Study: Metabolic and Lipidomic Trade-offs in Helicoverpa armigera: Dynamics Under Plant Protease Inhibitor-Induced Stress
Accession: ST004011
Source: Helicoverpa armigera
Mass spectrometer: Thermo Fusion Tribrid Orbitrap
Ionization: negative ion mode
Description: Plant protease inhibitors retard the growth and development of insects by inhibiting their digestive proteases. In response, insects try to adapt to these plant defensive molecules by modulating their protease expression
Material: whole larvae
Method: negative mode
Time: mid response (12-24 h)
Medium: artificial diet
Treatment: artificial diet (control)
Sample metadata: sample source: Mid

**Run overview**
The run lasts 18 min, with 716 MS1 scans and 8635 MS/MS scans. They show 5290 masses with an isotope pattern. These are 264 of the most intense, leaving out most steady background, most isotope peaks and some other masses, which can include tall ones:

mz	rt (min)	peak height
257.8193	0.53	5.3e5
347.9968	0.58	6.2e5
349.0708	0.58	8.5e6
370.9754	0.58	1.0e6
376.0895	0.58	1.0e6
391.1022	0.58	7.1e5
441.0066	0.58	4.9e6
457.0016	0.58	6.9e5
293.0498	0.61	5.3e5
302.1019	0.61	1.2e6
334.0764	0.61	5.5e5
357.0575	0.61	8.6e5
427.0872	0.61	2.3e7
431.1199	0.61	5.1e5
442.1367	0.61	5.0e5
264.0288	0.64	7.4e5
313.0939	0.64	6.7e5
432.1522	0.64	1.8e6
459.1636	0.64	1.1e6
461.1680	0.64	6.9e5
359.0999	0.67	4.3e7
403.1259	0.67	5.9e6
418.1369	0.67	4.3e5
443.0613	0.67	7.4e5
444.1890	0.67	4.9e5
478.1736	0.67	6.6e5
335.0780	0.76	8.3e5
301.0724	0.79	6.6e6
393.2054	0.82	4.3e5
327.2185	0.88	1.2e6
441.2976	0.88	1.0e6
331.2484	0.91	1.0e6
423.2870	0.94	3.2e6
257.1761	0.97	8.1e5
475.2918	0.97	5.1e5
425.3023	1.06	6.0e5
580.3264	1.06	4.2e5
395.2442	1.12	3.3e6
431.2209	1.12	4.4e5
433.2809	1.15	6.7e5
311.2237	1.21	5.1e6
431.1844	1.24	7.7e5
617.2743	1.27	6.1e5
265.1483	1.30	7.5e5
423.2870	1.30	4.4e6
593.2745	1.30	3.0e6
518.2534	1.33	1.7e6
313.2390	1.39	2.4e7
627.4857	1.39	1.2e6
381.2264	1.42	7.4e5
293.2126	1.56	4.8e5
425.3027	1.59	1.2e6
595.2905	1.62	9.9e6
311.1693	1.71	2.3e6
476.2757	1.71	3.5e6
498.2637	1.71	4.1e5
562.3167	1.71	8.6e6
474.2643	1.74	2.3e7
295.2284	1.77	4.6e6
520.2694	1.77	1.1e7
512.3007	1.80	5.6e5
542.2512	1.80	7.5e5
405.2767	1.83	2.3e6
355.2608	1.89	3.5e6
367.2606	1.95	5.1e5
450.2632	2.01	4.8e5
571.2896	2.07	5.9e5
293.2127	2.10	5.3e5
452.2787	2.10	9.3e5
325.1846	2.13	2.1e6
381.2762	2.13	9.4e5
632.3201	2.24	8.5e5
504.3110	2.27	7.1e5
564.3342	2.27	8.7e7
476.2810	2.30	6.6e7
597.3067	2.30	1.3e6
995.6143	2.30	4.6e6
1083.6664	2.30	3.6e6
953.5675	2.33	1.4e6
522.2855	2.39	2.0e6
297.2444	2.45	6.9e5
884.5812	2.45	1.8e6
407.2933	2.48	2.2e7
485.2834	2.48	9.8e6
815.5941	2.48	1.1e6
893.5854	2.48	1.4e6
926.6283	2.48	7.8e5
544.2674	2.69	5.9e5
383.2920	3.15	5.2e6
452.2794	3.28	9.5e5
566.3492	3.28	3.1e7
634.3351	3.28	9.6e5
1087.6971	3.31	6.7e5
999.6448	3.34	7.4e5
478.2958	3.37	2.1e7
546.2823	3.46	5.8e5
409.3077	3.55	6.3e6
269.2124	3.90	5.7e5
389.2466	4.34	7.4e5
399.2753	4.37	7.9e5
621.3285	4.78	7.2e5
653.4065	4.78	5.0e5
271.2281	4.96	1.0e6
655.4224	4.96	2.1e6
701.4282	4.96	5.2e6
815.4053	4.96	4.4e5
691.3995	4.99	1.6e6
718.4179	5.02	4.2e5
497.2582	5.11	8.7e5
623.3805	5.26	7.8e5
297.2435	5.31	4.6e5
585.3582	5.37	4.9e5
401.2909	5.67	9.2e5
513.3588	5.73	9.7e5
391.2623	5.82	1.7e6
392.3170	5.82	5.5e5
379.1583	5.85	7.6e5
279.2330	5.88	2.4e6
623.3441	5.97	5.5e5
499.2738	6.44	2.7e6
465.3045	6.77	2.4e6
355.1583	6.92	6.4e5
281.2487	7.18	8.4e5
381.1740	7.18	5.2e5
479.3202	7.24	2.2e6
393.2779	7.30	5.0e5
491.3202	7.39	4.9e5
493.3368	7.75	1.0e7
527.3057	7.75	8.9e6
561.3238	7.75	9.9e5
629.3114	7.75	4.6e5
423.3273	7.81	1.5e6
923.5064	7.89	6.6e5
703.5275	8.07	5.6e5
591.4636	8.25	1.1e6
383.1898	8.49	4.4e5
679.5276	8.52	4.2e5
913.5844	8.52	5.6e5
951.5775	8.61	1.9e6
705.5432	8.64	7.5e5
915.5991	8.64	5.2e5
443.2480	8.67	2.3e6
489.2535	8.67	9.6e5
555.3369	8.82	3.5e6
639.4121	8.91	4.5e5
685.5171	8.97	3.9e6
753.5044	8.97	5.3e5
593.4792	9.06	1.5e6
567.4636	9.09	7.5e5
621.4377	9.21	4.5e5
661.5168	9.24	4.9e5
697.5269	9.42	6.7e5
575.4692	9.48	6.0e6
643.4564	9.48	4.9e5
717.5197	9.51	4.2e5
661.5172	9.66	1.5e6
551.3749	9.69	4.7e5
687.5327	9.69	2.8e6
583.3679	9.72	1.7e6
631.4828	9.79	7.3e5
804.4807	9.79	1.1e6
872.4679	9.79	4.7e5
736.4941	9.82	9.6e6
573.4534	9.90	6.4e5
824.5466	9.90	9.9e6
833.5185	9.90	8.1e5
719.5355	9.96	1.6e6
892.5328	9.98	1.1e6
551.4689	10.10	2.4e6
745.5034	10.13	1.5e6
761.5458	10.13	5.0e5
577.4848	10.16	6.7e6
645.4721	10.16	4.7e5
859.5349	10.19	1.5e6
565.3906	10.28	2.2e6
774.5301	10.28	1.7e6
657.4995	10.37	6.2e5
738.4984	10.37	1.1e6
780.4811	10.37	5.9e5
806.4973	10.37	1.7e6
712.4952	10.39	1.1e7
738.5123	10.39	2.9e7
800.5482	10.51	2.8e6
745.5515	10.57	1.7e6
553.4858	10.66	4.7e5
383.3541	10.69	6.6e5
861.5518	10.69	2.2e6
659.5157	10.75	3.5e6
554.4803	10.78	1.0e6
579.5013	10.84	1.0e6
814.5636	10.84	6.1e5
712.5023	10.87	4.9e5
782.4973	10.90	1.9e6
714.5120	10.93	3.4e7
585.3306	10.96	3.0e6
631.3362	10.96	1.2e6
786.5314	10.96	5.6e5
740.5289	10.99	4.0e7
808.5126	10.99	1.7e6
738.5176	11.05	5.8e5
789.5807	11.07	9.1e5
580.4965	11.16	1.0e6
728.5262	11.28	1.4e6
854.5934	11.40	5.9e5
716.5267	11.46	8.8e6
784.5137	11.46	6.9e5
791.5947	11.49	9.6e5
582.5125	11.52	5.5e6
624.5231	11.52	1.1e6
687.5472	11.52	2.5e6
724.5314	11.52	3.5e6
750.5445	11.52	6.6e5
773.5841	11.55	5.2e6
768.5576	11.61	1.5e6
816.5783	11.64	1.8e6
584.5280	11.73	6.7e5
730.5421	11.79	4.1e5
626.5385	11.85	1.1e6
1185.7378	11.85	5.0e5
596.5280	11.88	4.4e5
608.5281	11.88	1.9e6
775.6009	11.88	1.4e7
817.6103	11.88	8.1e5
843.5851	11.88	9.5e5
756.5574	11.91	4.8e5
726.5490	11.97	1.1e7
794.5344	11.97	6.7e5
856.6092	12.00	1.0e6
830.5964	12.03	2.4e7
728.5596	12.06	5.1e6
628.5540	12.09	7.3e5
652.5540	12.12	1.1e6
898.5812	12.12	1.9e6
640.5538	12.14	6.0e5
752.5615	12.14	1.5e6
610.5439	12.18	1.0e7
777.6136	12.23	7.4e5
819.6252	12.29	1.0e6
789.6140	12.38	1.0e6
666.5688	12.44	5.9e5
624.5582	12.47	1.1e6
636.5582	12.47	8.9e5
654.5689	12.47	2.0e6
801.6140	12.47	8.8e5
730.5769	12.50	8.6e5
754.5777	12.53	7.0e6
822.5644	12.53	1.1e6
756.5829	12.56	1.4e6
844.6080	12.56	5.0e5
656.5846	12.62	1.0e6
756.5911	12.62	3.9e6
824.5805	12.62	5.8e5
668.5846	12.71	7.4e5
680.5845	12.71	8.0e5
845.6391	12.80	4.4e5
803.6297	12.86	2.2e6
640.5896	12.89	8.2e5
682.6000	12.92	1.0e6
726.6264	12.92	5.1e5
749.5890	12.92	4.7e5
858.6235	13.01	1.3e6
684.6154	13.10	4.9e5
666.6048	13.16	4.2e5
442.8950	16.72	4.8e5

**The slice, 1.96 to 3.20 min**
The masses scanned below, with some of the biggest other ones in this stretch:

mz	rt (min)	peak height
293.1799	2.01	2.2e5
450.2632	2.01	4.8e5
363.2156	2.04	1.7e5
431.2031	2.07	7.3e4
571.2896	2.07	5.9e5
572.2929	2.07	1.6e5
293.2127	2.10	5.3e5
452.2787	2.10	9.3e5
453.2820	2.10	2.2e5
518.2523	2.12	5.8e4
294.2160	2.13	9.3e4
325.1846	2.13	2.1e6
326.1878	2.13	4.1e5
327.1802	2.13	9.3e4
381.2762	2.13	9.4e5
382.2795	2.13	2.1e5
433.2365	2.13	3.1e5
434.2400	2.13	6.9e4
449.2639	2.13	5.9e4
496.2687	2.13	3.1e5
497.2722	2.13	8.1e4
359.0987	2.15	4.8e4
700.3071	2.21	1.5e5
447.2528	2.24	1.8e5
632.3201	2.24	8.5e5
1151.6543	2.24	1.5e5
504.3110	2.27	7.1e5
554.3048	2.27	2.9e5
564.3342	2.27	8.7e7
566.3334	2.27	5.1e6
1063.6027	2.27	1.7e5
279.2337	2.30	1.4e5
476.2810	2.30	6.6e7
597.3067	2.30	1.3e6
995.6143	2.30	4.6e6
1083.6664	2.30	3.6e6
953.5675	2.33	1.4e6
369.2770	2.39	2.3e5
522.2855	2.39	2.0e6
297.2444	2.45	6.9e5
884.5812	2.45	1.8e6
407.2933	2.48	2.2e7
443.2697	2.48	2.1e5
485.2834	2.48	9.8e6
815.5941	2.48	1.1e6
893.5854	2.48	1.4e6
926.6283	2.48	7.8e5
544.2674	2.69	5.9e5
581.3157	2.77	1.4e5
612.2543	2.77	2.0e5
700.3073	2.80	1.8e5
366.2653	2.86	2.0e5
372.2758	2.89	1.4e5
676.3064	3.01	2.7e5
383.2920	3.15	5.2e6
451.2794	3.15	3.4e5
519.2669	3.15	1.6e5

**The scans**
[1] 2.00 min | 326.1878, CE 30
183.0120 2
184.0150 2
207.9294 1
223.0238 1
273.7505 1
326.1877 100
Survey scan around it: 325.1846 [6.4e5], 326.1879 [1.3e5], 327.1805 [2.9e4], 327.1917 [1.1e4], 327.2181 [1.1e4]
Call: Composition C18H29O3S-; not identified further. The selected precursor is its M+1 isotope peak.

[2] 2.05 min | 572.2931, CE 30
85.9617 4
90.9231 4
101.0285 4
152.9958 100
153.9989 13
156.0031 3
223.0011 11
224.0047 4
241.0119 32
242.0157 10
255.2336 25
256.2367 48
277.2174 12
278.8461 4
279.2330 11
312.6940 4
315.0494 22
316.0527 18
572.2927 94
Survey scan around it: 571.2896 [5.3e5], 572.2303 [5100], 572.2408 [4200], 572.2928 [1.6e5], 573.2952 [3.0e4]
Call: Composition C25H48O12P-; not identified further. Estimated probability 0.98. Likely class: Glycerophospholipids. The selected precursor is its M+1 isotope peak.

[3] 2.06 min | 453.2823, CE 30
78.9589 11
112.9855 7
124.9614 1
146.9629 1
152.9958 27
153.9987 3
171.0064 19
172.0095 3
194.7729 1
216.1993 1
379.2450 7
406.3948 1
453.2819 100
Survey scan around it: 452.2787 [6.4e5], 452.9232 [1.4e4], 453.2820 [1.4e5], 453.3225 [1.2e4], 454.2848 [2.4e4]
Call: Composition C21H43NO7P-; not identified further. The selected precursor is its M+1 isotope peak. Estimated probability 0.98.

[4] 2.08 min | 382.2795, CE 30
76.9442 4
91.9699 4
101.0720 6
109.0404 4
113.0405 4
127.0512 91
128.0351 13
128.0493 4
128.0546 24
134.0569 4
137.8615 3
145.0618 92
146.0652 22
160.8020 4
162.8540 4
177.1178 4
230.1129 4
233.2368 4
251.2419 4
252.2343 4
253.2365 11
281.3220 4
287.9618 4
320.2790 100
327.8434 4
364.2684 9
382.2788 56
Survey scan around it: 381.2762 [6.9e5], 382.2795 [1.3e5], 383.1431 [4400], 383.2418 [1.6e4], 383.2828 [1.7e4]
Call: Composition C21H37N2O4-; not identified further. The selected precursor is its M+1 isotope peak. Estimated probability 0.97.

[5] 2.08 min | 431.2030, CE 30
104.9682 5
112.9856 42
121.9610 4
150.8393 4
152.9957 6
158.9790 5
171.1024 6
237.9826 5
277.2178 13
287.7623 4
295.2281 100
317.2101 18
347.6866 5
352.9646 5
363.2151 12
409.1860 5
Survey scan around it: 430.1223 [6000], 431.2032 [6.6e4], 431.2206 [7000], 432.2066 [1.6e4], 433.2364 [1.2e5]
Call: Probably not a sample metabolite as such: magnesium adduct ion, MgC15H36N2O8Cl-. Estimated probability 0.53.

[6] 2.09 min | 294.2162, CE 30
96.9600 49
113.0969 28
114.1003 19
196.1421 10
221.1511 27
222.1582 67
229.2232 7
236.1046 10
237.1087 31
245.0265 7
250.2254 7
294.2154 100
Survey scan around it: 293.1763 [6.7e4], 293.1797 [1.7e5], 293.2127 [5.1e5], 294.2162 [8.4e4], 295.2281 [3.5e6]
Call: Composition C18H29O3-; not identified further. The selected precursor is its M+1 isotope peak.

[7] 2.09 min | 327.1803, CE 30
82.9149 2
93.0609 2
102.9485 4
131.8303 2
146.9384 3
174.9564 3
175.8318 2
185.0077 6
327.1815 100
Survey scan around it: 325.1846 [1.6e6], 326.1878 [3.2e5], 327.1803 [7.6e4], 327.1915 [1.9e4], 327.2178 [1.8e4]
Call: Ion formula probably C18H29O3S-. The selected precursor is its M+2 isotope peak.

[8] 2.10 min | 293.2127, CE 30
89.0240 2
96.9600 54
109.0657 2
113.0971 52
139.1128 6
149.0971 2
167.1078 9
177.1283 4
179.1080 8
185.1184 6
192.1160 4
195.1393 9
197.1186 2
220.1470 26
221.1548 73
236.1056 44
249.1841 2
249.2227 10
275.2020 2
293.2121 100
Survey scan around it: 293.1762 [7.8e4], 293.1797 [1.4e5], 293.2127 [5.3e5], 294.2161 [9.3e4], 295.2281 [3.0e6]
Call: Tentatively the lipid FA 18:3;O (C18H30O3, [M-H]-). Estimated probability 0.50.
Peak formulas, by exact mass:
  293.2121: C18H29O3- precursor
  249.2227: C17H29O- loss of CO2
  221.1548: C14H21O2- loss of C4H8O
  220.1470: C14H20O2-•
  195.1393: C12H19O2- loss of C6H10O
  185.1184: C10H17O3-
  179.1080: C11H15O2-
  177.1283: C12H17O-
  167.1078: C10H15O2-
  139.1128: C9H15O-
  113.0971: C7H13O-

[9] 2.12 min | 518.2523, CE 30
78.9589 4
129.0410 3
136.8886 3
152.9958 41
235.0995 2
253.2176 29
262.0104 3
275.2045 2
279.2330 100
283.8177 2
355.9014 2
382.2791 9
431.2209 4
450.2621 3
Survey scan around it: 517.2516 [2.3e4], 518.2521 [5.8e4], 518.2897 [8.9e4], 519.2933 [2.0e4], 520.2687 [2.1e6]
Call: Likely the lipid LPS 18:3 (C24H42NO9P, [M-H]-). This scan alone may not settle the call. Estimated probability 0.80. The spectrum may be mixed.
Peak formulas, by exact mass:
  431.2209: C21H36O7P- loss of C3H5NO2
  279.2330: C18H31O2-
  253.2176: C16H29O2-
  152.9958: C3H6O5P-

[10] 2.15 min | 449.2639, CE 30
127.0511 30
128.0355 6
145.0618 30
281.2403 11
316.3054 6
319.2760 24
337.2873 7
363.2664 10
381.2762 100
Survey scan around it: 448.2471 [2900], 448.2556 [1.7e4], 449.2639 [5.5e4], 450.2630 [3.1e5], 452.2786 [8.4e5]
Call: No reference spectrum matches. No formula scored well.

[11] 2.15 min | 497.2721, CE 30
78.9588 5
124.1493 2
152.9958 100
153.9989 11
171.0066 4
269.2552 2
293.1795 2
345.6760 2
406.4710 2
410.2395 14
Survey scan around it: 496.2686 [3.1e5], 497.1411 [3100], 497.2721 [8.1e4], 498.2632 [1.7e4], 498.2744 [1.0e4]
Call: Composition C22H43NO9P-; not identified further. Estimated probability 0.98. Likely class: Glycerophospholipids. The selected precursor is its M+1 isotope peak.

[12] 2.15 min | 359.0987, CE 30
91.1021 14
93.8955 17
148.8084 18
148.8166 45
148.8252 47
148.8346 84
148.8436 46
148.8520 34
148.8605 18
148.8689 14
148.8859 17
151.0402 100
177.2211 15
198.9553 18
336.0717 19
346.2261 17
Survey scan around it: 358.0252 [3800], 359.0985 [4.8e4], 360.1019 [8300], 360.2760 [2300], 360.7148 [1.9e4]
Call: Ion formula probably C15H19O10-. This scan alone may not settle the call. Some main peaks are unassigned, so the spectrum may be mixed.

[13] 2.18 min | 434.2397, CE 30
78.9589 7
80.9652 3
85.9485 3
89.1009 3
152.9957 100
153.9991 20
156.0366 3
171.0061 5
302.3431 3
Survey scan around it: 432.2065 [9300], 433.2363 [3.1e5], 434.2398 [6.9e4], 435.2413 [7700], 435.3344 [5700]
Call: Likely the lipid LPA 18:2 (C21H39O7P, [M-H]-). The selected precursor is its M+1 isotope peak. Estimated probability 0.76.

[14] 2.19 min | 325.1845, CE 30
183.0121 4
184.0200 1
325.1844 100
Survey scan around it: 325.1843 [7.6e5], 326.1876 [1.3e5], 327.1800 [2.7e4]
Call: C18H29O3S-; most likely C18H30O3S as [M-H]-. No structure assigned. Estimated probability 1.00.
Possible structures for C18H30O3S [M-H]- (probability):
  4-dodecan-2-ylbenzenesulfonic acid, CCCCCCCCCCC(C)c1ccc(S(=O)(=O)O)cc1 0.18
  4-dodecan-3-ylbenzenesulfonic acid, CCCCCCCCCC(CC)c1ccc(S(=O)(=O)O)cc1 0.12
  4-dodecan-4-ylbenzenesulfonic acid, CCCCCCCCC(CCC)c1ccc(S(=O)(=O)O)cc1 0.05
  4-dodecan-5-ylbenzenesulfonic acid, CCCCCCCC(CCCC)c1ccc(S(=O)(=O)O)cc1 0.03
  other 0.62
Peak formulas, by exact mass:
  325.1844: C18H29O3S- precursor
  184.0200: C8H8O3S-•
  183.0121: C8H7O3S-

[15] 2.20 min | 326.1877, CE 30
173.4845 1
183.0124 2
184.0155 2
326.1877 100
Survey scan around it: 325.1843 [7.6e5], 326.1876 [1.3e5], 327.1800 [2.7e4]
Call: Composition C18H29O3S-; not identified further. The selected precursor is its M+1 isotope peak.

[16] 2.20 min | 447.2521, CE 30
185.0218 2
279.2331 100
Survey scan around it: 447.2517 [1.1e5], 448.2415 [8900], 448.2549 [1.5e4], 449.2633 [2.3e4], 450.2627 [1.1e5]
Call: Tentatively CCCCCC=CCC=CCCCCCCCC(=O)OCC(O)COP(=O)(O)OC or a related isomer (C22H41O7P, [M-H]-). Estimated probability 0.56.
Peak formulas, by exact mass:
  279.2331: C18H31O2-

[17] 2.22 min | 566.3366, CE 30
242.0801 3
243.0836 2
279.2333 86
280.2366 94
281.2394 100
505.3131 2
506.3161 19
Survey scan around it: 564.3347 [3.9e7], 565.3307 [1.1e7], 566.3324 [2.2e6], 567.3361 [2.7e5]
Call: Likely the lipid LPC 18:2 (C26H50NO7P, [M+HCOO]-). The selected precursor is its M+2 isotope peak. Estimated probability 0.84.

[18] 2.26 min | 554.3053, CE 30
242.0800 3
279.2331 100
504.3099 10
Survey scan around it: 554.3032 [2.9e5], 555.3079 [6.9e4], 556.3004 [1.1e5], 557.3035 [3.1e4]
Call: Tentatively the lipid LPC 18:2 (C26H50NO7P, [M+Cl]-). Estimated probability 0.69.
Peak formulas, by exact mass:
  279.2331: C18H31O2-

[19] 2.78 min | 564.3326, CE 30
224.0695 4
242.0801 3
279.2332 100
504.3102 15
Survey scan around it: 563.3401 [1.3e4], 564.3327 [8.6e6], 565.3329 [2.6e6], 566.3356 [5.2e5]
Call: This mass peaks at the same time as that of scan 18, and together they fit one molecule, C26H50NO7P, as [M+Cl]- there and [M+HCOO]- here. That would make the ion C27H51NO9P-.
Peak formulas, by exact mass:
  504.3102: C25H47NO7P- loss of C2H4O2
  279.2332: C18H31O2-
  224.0695: C7H15NO5P-

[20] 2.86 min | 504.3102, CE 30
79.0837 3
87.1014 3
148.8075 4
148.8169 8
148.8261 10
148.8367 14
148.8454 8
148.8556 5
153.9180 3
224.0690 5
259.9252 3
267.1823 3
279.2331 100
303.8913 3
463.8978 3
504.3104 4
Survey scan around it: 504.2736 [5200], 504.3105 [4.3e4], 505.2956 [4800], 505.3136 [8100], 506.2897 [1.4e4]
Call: C25H47NO7P-; most likely C25H48NO7P as [M-H]-. No structure assigned. Estimated probability 0.96.
Possible structures for C25H48NO7P [M-H]- (probability):
  CCCCCC=CCC=CCCCCCCCC(=O)OC(CO)COP(=O)(O)OCCN(C)C 0.21
  CCCCCC=CCC=CCCCCCCCC(=O)OCC(O)COP(=O)(O)OCCN(C)C (in silico) 0.11
  other 0.68
Peak formulas, by exact mass:
  504.3104: C25H47NO7P- precursor
  279.2331: C18H31O2-
  224.0690: C7H15NO5P-

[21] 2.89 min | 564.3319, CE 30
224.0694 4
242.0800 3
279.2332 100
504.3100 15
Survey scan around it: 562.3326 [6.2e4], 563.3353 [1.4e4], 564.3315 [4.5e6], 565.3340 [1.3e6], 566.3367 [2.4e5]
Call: This mass peaks at the same time as that of scan 18, and together they fit one molecule, C26H50NO7P, as [M+Cl]- there and [M+HCOO]- here. The ion is then C27H51NO9P-.
Peak formulas, by exact mass:
  504.3100: C25H47NO7P- loss of C2H4O2
  279.2332: C18H31O2-
  224.0694: C7H15NO5P-

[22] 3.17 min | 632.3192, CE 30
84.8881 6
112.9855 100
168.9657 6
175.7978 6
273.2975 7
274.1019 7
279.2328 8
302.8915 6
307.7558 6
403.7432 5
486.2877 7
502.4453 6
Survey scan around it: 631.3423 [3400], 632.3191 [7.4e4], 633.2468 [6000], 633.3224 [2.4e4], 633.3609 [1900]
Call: This mass peaks at the same time as that of scan 18, and the two masses fit one molecule, C26H50NO7P, as [M+Cl]- there and [M+CF3COO]- here. From this scan alone: Composition C28H52NNaO11P-; not identified further. This ion alone may not settle the call. Estimated probability 0.92.
Peak formulas, by exact mass:
  279.2328: C18H31O2-
  112.9855: C2H2NaO4-

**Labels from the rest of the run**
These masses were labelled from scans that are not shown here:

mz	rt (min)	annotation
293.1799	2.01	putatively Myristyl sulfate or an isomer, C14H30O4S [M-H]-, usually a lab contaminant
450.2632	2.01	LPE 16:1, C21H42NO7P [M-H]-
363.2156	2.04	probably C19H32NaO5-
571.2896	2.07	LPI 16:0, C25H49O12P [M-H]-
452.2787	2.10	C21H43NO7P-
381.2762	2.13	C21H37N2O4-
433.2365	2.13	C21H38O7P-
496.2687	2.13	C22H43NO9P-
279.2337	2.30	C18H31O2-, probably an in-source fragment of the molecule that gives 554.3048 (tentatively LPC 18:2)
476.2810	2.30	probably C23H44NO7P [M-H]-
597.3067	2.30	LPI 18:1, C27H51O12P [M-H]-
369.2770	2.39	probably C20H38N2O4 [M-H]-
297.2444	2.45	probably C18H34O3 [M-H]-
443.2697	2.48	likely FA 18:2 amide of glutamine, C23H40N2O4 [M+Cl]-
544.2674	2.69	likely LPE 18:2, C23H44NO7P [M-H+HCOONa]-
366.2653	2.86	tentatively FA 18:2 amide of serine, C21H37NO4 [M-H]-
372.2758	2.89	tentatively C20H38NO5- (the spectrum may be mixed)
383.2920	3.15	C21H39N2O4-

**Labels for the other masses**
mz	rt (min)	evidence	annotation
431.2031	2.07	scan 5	probably a magnesium adduct ion
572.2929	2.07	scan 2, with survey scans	probably an isotope peak of 571.2896
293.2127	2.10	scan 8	tentatively FA 18:3;O, C18H30O3 [M-H]-
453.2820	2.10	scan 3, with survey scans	probably an isotope peak of 452.2787
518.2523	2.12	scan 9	likely LPS 18:3, C24H42NO9P [M-H]- (the spectrum may be mixed)
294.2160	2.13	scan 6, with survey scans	probably an isotope peak of 293.2127
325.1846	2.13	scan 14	probably C18H30O3S [M-H]-
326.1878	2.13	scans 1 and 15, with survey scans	probably an isotope peak of 325.1846
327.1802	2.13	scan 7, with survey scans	probably an isotope peak of 325.1846
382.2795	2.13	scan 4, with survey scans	probably an isotope peak of 381.2762
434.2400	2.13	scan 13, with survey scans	probably an isotope peak of 433.2365
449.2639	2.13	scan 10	unassigned
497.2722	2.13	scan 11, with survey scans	probably an isotope peak of 496.2687
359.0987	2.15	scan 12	tentatively C15H19O10- (the spectrum may be mixed)
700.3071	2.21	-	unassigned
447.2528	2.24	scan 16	tentatively CCCCCC=CCC=CCCCCCCCC(=O)OCC(O)COP(=O)(O)OC or an isomer, C22H41O7P [M-H]-
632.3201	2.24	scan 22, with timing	probably C28H52NNaO11P-, though it may just be [M+CF3COO]- of the molecule that gives 554.3048 (tentatively LPC 18:2)
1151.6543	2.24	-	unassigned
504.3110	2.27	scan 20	probably C25H48NO7P [M-H]-
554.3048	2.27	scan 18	tentatively LPC 18:2, C26H50NO7P [M+Cl]-
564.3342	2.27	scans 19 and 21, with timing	probably [M+HCOO]- of the molecule that gives 554.3048 (tentatively LPC 18:2)
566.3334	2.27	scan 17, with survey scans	probably an isotope peak of 564.3342
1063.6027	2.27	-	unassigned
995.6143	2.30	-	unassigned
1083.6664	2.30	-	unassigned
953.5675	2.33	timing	probably [2M-H]- of the molecule that gives 476.2810 (C23H44NO7P)
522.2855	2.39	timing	probably [M+HCOO]- of the molecule that gives 476.2810 (C23H44NO7P)
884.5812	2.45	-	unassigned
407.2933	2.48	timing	probably [M-H]- of the molecule that gives 443.2697 (likely FA 18:2 amide of glutamine)
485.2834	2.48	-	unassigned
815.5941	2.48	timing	probably [2M-H]- of the molecule that gives 443.2697 (likely FA 18:2 amide of glutamine)
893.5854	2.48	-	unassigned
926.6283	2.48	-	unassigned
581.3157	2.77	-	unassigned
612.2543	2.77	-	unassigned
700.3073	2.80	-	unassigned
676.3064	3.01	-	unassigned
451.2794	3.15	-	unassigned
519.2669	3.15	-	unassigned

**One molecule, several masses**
- At 2.27 min, 3 masses probably come from one molecule, tentatively LPC 18:2 (C26H50NO7P): 554.3048 [M+Cl]-, 564.3342 [M+HCOO]- and 279.2337 fragment.
- At 2.30 min, 3 masses probably come from one molecule, C23H44NO7P: 476.2810 [M-H]-, 522.2855 [M+HCOO]- and 953.5675 [2M-H]-.
- At 2.48 min, 3 masses probably come from one molecule, likely FA 18:2 amide of glutamine (C23H40N2O4): 443.2697 [M+Cl]-, 407.2933 [M-H]- and 815.5941 [2M-H]-.